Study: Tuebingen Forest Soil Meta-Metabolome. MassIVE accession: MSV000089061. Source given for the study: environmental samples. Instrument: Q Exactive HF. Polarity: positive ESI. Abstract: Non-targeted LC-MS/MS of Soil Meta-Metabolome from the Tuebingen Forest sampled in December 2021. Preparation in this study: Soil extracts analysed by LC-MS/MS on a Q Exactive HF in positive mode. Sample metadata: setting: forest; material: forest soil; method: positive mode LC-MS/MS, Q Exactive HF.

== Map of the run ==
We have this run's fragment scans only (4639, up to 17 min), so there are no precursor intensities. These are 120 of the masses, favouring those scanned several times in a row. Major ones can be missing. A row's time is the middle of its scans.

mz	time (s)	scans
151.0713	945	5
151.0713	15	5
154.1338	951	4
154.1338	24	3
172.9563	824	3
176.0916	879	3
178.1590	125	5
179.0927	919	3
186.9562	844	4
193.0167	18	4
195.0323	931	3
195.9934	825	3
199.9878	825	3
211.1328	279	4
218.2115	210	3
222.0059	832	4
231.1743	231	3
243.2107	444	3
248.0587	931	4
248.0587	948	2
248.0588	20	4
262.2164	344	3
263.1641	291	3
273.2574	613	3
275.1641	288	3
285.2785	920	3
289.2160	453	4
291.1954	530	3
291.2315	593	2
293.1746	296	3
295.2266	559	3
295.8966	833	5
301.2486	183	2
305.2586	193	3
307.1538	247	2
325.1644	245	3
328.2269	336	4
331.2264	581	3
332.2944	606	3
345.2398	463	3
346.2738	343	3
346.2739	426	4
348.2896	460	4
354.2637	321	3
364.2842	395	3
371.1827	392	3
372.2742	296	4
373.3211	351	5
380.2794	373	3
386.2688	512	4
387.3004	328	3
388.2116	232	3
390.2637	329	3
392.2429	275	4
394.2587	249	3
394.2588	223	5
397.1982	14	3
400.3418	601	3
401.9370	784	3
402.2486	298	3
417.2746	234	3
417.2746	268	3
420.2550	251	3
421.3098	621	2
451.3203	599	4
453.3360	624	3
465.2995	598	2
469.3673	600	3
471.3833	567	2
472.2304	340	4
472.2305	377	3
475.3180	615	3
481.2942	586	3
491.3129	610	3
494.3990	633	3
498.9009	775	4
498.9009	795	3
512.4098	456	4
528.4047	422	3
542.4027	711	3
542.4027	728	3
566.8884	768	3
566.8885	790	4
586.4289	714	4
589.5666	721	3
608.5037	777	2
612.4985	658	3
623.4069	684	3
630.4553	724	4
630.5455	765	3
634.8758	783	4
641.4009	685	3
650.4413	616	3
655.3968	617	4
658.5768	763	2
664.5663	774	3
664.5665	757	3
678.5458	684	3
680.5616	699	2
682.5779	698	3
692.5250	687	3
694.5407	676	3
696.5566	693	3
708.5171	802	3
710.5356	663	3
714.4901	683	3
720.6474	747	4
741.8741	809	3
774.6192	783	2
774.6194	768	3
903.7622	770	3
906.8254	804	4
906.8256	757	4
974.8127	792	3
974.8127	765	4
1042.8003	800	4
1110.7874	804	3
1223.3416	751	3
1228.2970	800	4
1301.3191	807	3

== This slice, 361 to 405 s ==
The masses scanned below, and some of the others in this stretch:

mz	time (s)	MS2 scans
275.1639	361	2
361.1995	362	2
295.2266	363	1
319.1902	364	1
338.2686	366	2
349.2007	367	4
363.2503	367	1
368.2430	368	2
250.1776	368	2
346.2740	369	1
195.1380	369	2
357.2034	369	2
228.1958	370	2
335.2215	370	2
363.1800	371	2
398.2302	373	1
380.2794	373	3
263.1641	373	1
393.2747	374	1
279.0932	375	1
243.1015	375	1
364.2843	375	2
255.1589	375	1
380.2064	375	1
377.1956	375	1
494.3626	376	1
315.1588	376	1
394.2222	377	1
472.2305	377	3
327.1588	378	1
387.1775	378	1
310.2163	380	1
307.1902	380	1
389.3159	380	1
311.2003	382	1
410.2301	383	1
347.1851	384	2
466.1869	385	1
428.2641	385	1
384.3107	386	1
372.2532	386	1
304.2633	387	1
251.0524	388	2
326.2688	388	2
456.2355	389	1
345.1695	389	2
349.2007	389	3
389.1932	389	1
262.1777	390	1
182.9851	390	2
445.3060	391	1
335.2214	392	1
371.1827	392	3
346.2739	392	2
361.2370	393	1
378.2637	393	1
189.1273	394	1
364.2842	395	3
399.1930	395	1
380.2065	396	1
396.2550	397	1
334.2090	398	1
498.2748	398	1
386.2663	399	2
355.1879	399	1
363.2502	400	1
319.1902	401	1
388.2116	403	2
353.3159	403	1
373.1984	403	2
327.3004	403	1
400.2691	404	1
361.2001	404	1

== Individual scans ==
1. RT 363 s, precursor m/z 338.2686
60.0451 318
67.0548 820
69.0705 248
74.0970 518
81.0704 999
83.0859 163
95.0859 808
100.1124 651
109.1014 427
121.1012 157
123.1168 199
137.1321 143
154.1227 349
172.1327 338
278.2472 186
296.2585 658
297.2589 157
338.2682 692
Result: Ion formula C20H36NO3+; adduct and structure open.
Peak assignments: 60.0451 C2H6NO+; 67.0548 C5H7+; 69.0705 C5H9+; 74.0970 C4H12N+; 81.0704 C6H9+; 83.0859 C6H11+; 95.0859 C7H11+; 100.1124 C6H14N+; 109.1014 C8H13+; 137.1321 C10H17+; 154.1227 C9H16NO+; 172.1327 C9H18NO2+; 296.2585 C18H34NO2+ loss of C2H2O; 338.2682 precursor

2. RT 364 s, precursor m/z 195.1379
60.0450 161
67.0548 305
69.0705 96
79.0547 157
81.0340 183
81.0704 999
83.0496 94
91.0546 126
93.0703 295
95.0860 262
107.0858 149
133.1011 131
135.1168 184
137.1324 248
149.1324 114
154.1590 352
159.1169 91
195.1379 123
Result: Ion formula C12H19O2+; adduct and structure open.
Peak assignments: 67.0548 C5H7+; 69.0705 C5H9+; 79.0547 C6H7+; 81.0340 C5H5O+; 81.0704 C6H9+; 83.0496 C5H7O+; 91.0546 C7H7+; 93.0703 C7H9+; 95.0860 C7H11+; 107.0858 C8H11+ loss of C4H8O2; 137.1324 C10H17+ loss of C2H2O2; 149.1324 C11H17+ loss of CH2O2; 195.1379 precursor

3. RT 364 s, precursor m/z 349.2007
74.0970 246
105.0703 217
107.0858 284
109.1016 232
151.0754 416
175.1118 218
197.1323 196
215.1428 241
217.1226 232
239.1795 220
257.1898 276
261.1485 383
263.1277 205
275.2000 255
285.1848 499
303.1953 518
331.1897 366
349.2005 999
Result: Likely formula C20H28O5 ([M+H]+, ion C20H29O5+).
Peak assignments: 105.0703 C8H9+; 107.0858 C8H11+; 109.1016 C8H13+; 151.0754 C9H11O2+; 175.1118 C12H15O+; 197.1323 C15H17+; 215.1428 C15H19O+; 217.1226 C14H17O2+; 239.1795 C18H23+; 257.1898 C18H25O+ loss of C2H4O4; 261.1485 C16H21O3+ loss of C4H8O2; 263.1277 C15H19O4+ loss of C5H10O; 285.1848 C19H25O2+ loss of CH2O2 + H2O; 303.1953 C19H27O3+ loss of CH2O2; 349.2005 precursor

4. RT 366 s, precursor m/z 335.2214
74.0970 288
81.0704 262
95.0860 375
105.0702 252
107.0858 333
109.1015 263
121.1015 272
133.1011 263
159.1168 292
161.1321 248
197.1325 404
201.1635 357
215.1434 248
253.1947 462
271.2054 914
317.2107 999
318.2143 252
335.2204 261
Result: Likely formula C20H30O4 ([M+H]+, ion C20H31O4+).
Chance of each structure for C20H30O4 [M+H]+: C=CC1(C)CC(O)C2(CCC3C(C)(C(=O)O)CCCC3(C)C2=O)C1 0.09; 8alpha-8-Hydroxy-12-oxo-13-abieten-18-oic acid, CC(C)C1=CC2(O)CCC3C(C)(C(=O)O)CCCC3(C)C2CC1=O 0.07; none of these 0.84
Peak assignments: 81.0704 C6H9+; 95.0860 C7H11+; 105.0702 C8H9+; 107.0858 C8H11+; 109.1015 C8H13+; 161.1321 C12H17+; 201.1635 C15H21+; 215.1434 C15H19O+; 253.1947 C19H25+; 271.2054 C19H27O+ loss of CH2O2 + H2O; 317.2107 C20H29O3+ loss of H2O; 335.2204 precursor

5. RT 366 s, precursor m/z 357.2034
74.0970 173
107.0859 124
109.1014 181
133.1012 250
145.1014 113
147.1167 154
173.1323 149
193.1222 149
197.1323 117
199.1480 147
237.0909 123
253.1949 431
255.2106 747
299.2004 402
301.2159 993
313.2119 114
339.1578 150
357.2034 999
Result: Likely formula C20H30O4 ([M+Na]+, ion C20H30NaO4+).
Peak assignments: 107.0859 C8H11+; 109.1014 C8H13+; 193.1222 C12H17O2+; 197.1323 C15H17+; 199.1480 C15H19+; 253.1949 C19H25+; 255.2106 C19H27+; 299.2004 C20H27O2+; 357.2034 precursor

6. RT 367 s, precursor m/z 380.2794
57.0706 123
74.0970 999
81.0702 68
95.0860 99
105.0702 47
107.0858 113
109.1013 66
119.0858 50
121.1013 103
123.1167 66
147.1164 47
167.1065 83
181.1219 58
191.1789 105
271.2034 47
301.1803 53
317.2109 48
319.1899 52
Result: Ion formula C22H38NO4+; adduct and structure open.
Peak assignments: 57.0706 C4H9+; 74.0970 C4H12N+; 81.0702 C6H9+; 95.0860 C7H11+; 105.0702 C8H9+; 107.0858 C8H11+; 109.1013 C8H13+; 119.0858 C9H11+; 167.1065 C10H15O2+; 181.1219 C11H17O2+; 191.1789 C14H23+; 317.2109 C20H29O3+

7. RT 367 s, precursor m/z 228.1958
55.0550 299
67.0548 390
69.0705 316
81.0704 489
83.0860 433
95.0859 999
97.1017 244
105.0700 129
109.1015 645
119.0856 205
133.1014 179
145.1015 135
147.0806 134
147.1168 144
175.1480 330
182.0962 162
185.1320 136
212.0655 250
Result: Ion formula C13H26NO2+; adduct and structure open.
Peak assignments: 55.0550 C4H7+; 67.0548 C5H7+; 69.0705 C5H9+; 81.0704 C6H9+; 83.0860 C6H11+; 95.0859 C7H11+; 97.1017 C7H13+; 105.0700 C8H9+; 109.1015 C8H13+; 119.0856 C9H11+; 175.1480 C13H19+ loss of 2 H2O + NH3

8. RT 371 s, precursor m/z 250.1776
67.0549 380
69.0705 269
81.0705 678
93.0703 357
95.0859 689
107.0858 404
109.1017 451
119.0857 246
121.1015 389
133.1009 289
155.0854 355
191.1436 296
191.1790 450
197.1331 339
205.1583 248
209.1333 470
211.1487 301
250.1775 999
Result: Ion formula C13H25NNaO2+; adduct and structure open. Another ion of the same compound would help confirm this.
Peak assignments: 67.0549 C5H7+; 69.0705 C5H9+; 81.0705 C6H9+; 93.0703 C7H9+; 95.0859 C7H11+; 107.0858 C8H11+; 109.1017 C8H13+; 119.0857 C9H11+; 191.1436 C13H19O+; 250.1775 precursor

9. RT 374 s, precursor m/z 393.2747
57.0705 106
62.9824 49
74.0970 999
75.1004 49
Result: Ion formula C22H37N2O4+; adduct and structure open. Another ion of the same compound would help confirm this.
Peak assignments: 57.0705 C4H9+; 74.0970 C4H12N+

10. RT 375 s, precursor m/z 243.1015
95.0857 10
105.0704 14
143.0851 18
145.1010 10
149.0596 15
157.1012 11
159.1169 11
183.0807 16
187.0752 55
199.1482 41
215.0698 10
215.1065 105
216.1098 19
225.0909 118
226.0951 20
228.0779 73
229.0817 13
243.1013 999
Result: Ion formula C15H15O3+; adduct and structure open.
Peak assignments: 95.0857 C7H11+; 105.0704 C8H9+; 143.0851 C11H11+; 149.0596 C9H9O2+ loss of C6H6O; 157.1012 C12H13+ loss of C3H2O3; 183.0807 C13H11O+ loss of C2H4O2; 187.0752 C12H11O2+ loss of C3H4O; 215.0698 C13H11O3+ loss of C2H4; 215.1065 C14H15O2+ loss of CO; 225.0909 C15H13O2+ loss of H2O; 228.0779 C14H12O3+•; 243.1013 precursor

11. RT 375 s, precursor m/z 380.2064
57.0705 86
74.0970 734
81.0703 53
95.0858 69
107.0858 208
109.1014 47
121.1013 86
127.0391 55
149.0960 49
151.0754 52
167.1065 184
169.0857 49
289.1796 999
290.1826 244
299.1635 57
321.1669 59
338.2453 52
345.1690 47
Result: Ion formula C20H30NO6+; adduct and structure open.
Peak assignments: 57.0705 C4H9+; 81.0703 C6H9+; 95.0858 C7H11+; 107.0858 C8H11+; 109.1014 C8H13+; 127.0391 C6H7O3+; 149.0960 C10H13O+; 151.0754 C9H11O2+; 167.1065 C10H15O2+; 169.0857 C9H13O3+; 289.1796 C18H25O3+ loss of C2H5NO3

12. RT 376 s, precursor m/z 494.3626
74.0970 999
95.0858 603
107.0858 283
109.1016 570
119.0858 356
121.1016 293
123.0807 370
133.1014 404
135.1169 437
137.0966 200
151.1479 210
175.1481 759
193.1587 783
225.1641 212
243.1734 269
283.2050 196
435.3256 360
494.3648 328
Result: Tentative composition C32H48NO3+. Another ion of the same compound would help confirm this.
Peak assignments: 74.0970 C4H12N+; 95.0858 C7H11+; 107.0858 C8H11+; 109.1016 C8H13+; 119.0858 C9H11+; 123.0807 C8H11O+; 137.0966 C9H13O+; 151.1479 C11H19+; 175.1481 C13H19+; 193.1587 C13H21O+; 225.1641 C17H21+; 435.3256 C30H43O2+ loss of C2H5NO; 494.3648 precursor

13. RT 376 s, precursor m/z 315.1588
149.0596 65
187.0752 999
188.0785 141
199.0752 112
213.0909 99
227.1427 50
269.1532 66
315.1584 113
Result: Ion formula C19H23O4+; adduct and structure open. Likely class: Prenol lipids.
Peak assignments: 149.0596 C9H9O2+; 187.0752 C12H11O2+; 199.0752 C13H11O2+; 213.0909 C14H13O2+; 227.1427 C16H19O+ loss of C3H4O3; 269.1532 C18H21O2+ loss of CH2O2; 315.1584 precursor

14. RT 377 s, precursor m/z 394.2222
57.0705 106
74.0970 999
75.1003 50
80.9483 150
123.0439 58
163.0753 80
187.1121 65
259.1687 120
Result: Ion formula C21H32NO6+; adduct and structure open.
Peak assignments: 57.0705 C4H9+; 123.0439 C7H7O2+; 163.0753 C10H11O2+; 187.1121 C13H15O+

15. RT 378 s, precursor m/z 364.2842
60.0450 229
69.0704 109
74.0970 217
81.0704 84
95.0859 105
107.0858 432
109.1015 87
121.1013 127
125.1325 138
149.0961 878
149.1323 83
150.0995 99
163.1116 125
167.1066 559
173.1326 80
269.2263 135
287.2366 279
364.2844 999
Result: Ion formula C22H38NO3+; adduct and structure open.
Peak assignments: 69.0704 C5H9+; 81.0704 C6H9+; 95.0859 C7H11+; 107.0858 C8H11+; 109.1015 C8H13+; 125.1325 C9H17+; 149.0961 C10H13O+; 149.1323 C11H17+; 163.1116 C11H15O+; 167.1066 C10H15O2+; 269.2263 C20H29+; 287.2366 C20H31O+ loss of C2H7NO2; 364.2844 precursor

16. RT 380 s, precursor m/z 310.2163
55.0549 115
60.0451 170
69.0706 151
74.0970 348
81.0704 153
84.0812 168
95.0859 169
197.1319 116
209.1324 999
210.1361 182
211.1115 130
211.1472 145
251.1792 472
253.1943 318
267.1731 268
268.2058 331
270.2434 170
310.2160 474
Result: Likely formula C21H27NO ([M+H]+, ion C21H28NO+).
Peak assignments: 55.0549 C4H7+; 60.0451 C2H6NO+; 69.0706 C5H9+; 74.0970 C4H12N+; 81.0704 C6H9+; 84.0812 C5H10N+; 95.0859 C7H11+; 197.1319 C15H17+; 209.1324 C16H17+; 211.1115 C15H15O+ loss of C6H13N; 251.1792 C19H23+ loss of C2H5NO; 268.2058 C19H26N+ loss of C2H2O; 310.2160 precursor

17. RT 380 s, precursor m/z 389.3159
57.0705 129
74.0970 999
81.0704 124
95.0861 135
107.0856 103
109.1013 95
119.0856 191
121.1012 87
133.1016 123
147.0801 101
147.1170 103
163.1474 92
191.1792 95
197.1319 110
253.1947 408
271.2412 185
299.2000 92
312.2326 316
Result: Tentative composition C24H41N2O2+. Another ion of the same compound would help confirm this.
Peak assignments: 57.0705 C4H9+; 74.0970 C4H12N+; 81.0704 C6H9+; 95.0861 C7H11+; 107.0856 C8H11+; 109.1013 C8H13+; 119.0856 C9H11+; 147.0801 C10H11O+; 163.1474 C12H19+; 191.1792 C14H23+; 197.1319 C15H17+; 312.2326 C21H30NO+

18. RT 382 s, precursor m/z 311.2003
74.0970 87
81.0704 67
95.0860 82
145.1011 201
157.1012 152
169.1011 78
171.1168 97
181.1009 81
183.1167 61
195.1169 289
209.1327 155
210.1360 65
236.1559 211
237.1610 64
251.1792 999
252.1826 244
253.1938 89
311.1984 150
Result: Ion formula C21H27O2+; adduct and structure open.
Peak assignments: 81.0704 C6H9+; 95.0860 C7H11+; 157.1012 C12H13+; 169.1011 C13H13+; 171.1168 C13H15+; 181.1009 C14H13+; 183.1167 C14H15+; 195.1169 C15H15+; 209.1327 C16H17+; 236.1559 C18H20+•; 251.1792 C19H23+ loss of C2H4O2; 311.1984 precursor

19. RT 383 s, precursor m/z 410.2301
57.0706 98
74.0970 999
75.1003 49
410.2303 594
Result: Ion formula C23H33NNaO4+; adduct and structure open. Another ion of the same compound would help confirm this.
Peak assignments: 57.0706 C4H9+; 74.0970 C4H12N+; 410.2303 precursor

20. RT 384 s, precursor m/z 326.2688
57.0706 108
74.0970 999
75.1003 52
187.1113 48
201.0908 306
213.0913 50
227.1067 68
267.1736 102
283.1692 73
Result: Tentative composition C19H36NO3+. This scan alone may not settle the call.
Peak assignments: 57.0706 C4H9+; 74.0970 C4H12N+

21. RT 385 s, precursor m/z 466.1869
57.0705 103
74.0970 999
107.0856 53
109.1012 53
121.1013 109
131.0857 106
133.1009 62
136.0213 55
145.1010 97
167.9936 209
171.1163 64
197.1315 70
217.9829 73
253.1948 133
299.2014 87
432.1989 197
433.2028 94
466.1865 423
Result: By mass alone: 109.1012 C8H13+, 107.0856 C8H11+, 74.0970 C4H12N+. Tentative formulas, best first: C21H33NNaO7S+, score 0.18. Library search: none.

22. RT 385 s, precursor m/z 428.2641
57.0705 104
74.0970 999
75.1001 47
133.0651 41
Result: Tentative formulas, best first: C22H38NO7+, score 0.69. If C22H38NO7+: peaks explained: 133.0651 C9H9O+, 57.0705 C4H9+. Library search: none.

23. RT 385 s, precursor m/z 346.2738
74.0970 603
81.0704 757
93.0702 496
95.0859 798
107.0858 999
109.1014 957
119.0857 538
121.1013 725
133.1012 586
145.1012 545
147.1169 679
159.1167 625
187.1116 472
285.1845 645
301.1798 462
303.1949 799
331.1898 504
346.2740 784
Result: Ion formula C22H36NO2+; adduct and structure open.
Peak assignments: 74.0970 C4H12N+; 81.0704 C6H9+; 93.0702 C7H9+; 95.0859 C7H11+; 107.0858 C8H11+; 109.1014 C8H13+; 119.0857 C9H11+; 187.1116 C13H15O+; 346.2740 precursor

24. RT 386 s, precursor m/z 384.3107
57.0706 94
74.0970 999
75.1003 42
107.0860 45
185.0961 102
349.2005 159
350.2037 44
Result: Tentative formulas, best first: C22H42NO4+, score 0.79. If right, neutral C22H41NO4, [M+H]+. If C22H42NO4+: fragments: 185.0961 C13H13O+, 107.0860 C8H11+, 74.0970 C4H12N+, 57.0706 C4H9+. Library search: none.

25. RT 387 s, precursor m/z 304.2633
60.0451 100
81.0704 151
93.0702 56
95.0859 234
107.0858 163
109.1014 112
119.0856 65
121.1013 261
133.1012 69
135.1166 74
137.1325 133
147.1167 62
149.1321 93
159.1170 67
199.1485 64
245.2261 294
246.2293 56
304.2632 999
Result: Ion formula C20H34NO+; adduct and structure open.
Peak assignments: 60.0451 C2H6NO+; 81.0704 C6H9+; 93.0702 C7H9+; 95.0859 C7H11+; 107.0858 C8H11+; 109.1014 C8H13+; 119.0856 C9H11+; 137.1325 C10H17+; 149.1321 C11H17+; 245.2261 C18H29+ loss of C2H5NO; 304.2632 precursor

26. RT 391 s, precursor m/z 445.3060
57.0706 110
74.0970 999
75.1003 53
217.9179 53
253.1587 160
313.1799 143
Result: By mass alone: 74.0970 C4H12N+. Tentative formulas, best first: C26H41N2O4+, score 0.43. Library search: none.

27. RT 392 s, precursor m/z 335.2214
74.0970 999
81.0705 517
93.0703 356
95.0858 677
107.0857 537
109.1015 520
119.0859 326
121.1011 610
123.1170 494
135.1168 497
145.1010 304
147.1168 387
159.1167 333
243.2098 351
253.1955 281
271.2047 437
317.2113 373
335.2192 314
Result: Likely formula C20H30O4 ([M+H]+, ion C20H31O4+).
Peak assignments: 81.0705 C6H9+; 93.0703 C7H9+; 95.0858 C7H11+; 107.0857 C8H11+; 109.1015 C8H13+; 119.0859 C9H11+; 253.1955 C19H25+; 317.2113 C20H29O3+ loss of H2O; 335.2192 precursor

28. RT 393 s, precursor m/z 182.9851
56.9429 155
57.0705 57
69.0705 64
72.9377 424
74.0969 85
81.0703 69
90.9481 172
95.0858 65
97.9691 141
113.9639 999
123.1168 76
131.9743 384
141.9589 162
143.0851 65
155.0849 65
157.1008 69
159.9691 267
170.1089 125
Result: Reads as inorganic or metal-containing ion.

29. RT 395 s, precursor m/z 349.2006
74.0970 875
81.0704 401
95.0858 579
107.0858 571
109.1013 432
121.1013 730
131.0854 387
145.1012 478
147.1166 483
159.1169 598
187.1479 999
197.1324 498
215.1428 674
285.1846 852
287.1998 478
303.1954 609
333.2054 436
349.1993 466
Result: Likely formula C20H28O5 ([M+H]+, ion C20H29O5+).
Peak assignments: 81.0704 C6H9+; 95.0858 C7H11+; 107.0858 C8H11+; 109.1013 C8H13+; 187.1479 C14H19+; 197.1324 C15H17+; 215.1428 C15H19O+; 285.1846 C19H25O2+ loss of CH2O2 + H2O; 303.1954 C19H27O3+ loss of CH2O2; 349.1993 precursor

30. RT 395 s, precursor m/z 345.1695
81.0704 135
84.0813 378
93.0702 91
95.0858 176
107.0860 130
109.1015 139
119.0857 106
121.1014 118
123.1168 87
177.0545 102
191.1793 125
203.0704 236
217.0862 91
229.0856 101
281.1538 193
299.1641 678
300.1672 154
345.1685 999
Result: Precursor loses CH2O2 to 299.1641, CH2O2 + H2O to 281.1538. By mass alone: 119.0857 C9H11+, 109.1015 C8H13+, 107.0860 C8H11+, 95.0858 C7H11+, 93.0702 C7H9+, 84.0813 C5H10N+, 81.0704 C6H9+. No formula scored well. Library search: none.

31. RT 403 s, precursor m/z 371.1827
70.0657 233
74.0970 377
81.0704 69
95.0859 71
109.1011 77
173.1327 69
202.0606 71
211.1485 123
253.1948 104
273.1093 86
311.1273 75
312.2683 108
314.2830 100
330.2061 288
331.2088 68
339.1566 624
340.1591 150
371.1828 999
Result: Precursor loses CH4O to 339.1566. By mass alone: 109.1011 C8H13+, 95.0859 C7H11+, 81.0704 C6H9+, 74.0970 C4H12N+, 70.0657 C4H8N+. No formula scored well. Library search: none.

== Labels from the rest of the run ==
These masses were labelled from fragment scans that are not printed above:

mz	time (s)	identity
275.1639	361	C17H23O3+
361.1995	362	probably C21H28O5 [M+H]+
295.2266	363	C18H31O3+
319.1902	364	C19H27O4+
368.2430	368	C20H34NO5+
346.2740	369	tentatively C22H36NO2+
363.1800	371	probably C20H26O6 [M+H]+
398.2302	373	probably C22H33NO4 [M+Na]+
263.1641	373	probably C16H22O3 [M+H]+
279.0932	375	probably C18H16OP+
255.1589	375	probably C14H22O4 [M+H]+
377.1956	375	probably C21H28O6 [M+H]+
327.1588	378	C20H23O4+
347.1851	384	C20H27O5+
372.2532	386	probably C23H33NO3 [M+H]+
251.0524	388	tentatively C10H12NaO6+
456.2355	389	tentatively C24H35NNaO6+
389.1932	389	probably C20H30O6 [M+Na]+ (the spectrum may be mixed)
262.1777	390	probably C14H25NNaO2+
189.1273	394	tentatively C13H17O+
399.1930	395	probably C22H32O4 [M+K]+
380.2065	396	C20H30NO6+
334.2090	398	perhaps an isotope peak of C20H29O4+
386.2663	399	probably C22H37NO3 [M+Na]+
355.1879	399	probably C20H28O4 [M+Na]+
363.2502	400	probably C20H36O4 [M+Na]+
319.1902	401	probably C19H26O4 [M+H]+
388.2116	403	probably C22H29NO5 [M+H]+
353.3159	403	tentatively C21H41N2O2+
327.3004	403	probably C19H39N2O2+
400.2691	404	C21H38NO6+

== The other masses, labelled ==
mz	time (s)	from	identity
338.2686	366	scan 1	C20H36NO3+
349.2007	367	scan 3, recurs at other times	probably C20H28O5 [M+H]+ (perhaps background, or a peak's tail)
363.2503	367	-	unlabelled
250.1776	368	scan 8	probably C13H25NNaO2+
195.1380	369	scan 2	C12H19O2+
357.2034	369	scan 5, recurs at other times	probably C20H30O4 [M+Na]+ (perhaps background, or a peak's tail)
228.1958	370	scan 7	C13H26NO2+
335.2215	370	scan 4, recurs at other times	probably C20H30O4 [M+H]+ (perhaps background, or a peak's tail)
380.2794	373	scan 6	C22H38NO4+
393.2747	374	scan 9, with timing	probably [M+NH4]+ of the molecule that gives 398.2302 (C22H33NO4)
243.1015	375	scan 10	C15H15O3+
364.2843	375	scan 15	C22H38NO3+
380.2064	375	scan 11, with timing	probably [M+NH4]+ of the molecule that gives 363.1800 (C20H26O6)
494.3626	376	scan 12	tentatively C32H48NO3+
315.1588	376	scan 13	C19H23O4+
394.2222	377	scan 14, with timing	probably [M+NH4]+ of the molecule that gives 377.1956 (C21H28O6)
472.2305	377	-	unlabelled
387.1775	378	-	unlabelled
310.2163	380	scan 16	probably C21H27NO [M+H]+
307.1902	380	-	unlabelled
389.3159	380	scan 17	tentatively C24H41N2O2+
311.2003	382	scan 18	C21H27O2+
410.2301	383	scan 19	probably C23H33NNaO4+
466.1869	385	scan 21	unlabelled
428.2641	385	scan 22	unlabelled
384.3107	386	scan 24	unlabelled
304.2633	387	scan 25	C20H34NO+
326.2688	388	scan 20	tentatively C19H36NO3+
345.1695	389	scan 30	unlabelled
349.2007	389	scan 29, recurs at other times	probably C20H28O5 [M+H]+ (perhaps background, or a peak's tail)
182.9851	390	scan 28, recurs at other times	probably an inorganic or metal-containing ion (perhaps background, or a peak's tail)
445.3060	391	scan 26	unlabelled
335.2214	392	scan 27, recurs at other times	probably C20H30O4 [M+H]+ (perhaps background, or a peak's tail)
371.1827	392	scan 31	unlabelled
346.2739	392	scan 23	C22H36NO2+
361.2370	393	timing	probably [M+H]+ of the molecule that gives 399.1930 (C22H32O4)
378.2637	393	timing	probably [M+NH4]+ of the molecule that gives 399.1930 (C22H32O4)
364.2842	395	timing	probably [M+H]+ of the molecule that gives 386.2663 (C22H37NO3)
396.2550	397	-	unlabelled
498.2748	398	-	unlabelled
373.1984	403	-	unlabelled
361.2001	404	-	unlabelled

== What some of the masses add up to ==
- At 371 s, 2 masses probably come from one molecule, C20H26O6: 363.1800 [M+H]+ and 380.2064 [M+NH4]+.
- At 373 s, 2 masses probably come from one molecule, C22H33NO4: 398.2302 [M+Na]+ and 393.2747 [M+NH4]+.
- At 375 s, 2 masses probably come from one molecule, C21H28O6: 377.1956 [M+H]+ and 394.2222 [M+NH4]+.
- At 395 s, 3 masses probably come from one molecule, C22H32O4: 399.1930 [M+K]+, 361.2370 [M+H]+ and 378.2637 [M+NH4]+.
- At 399 s, 2 masses probably come from one molecule, C22H37NO3: 386.2663 [M+Na]+ and 364.2842 [M+H]+.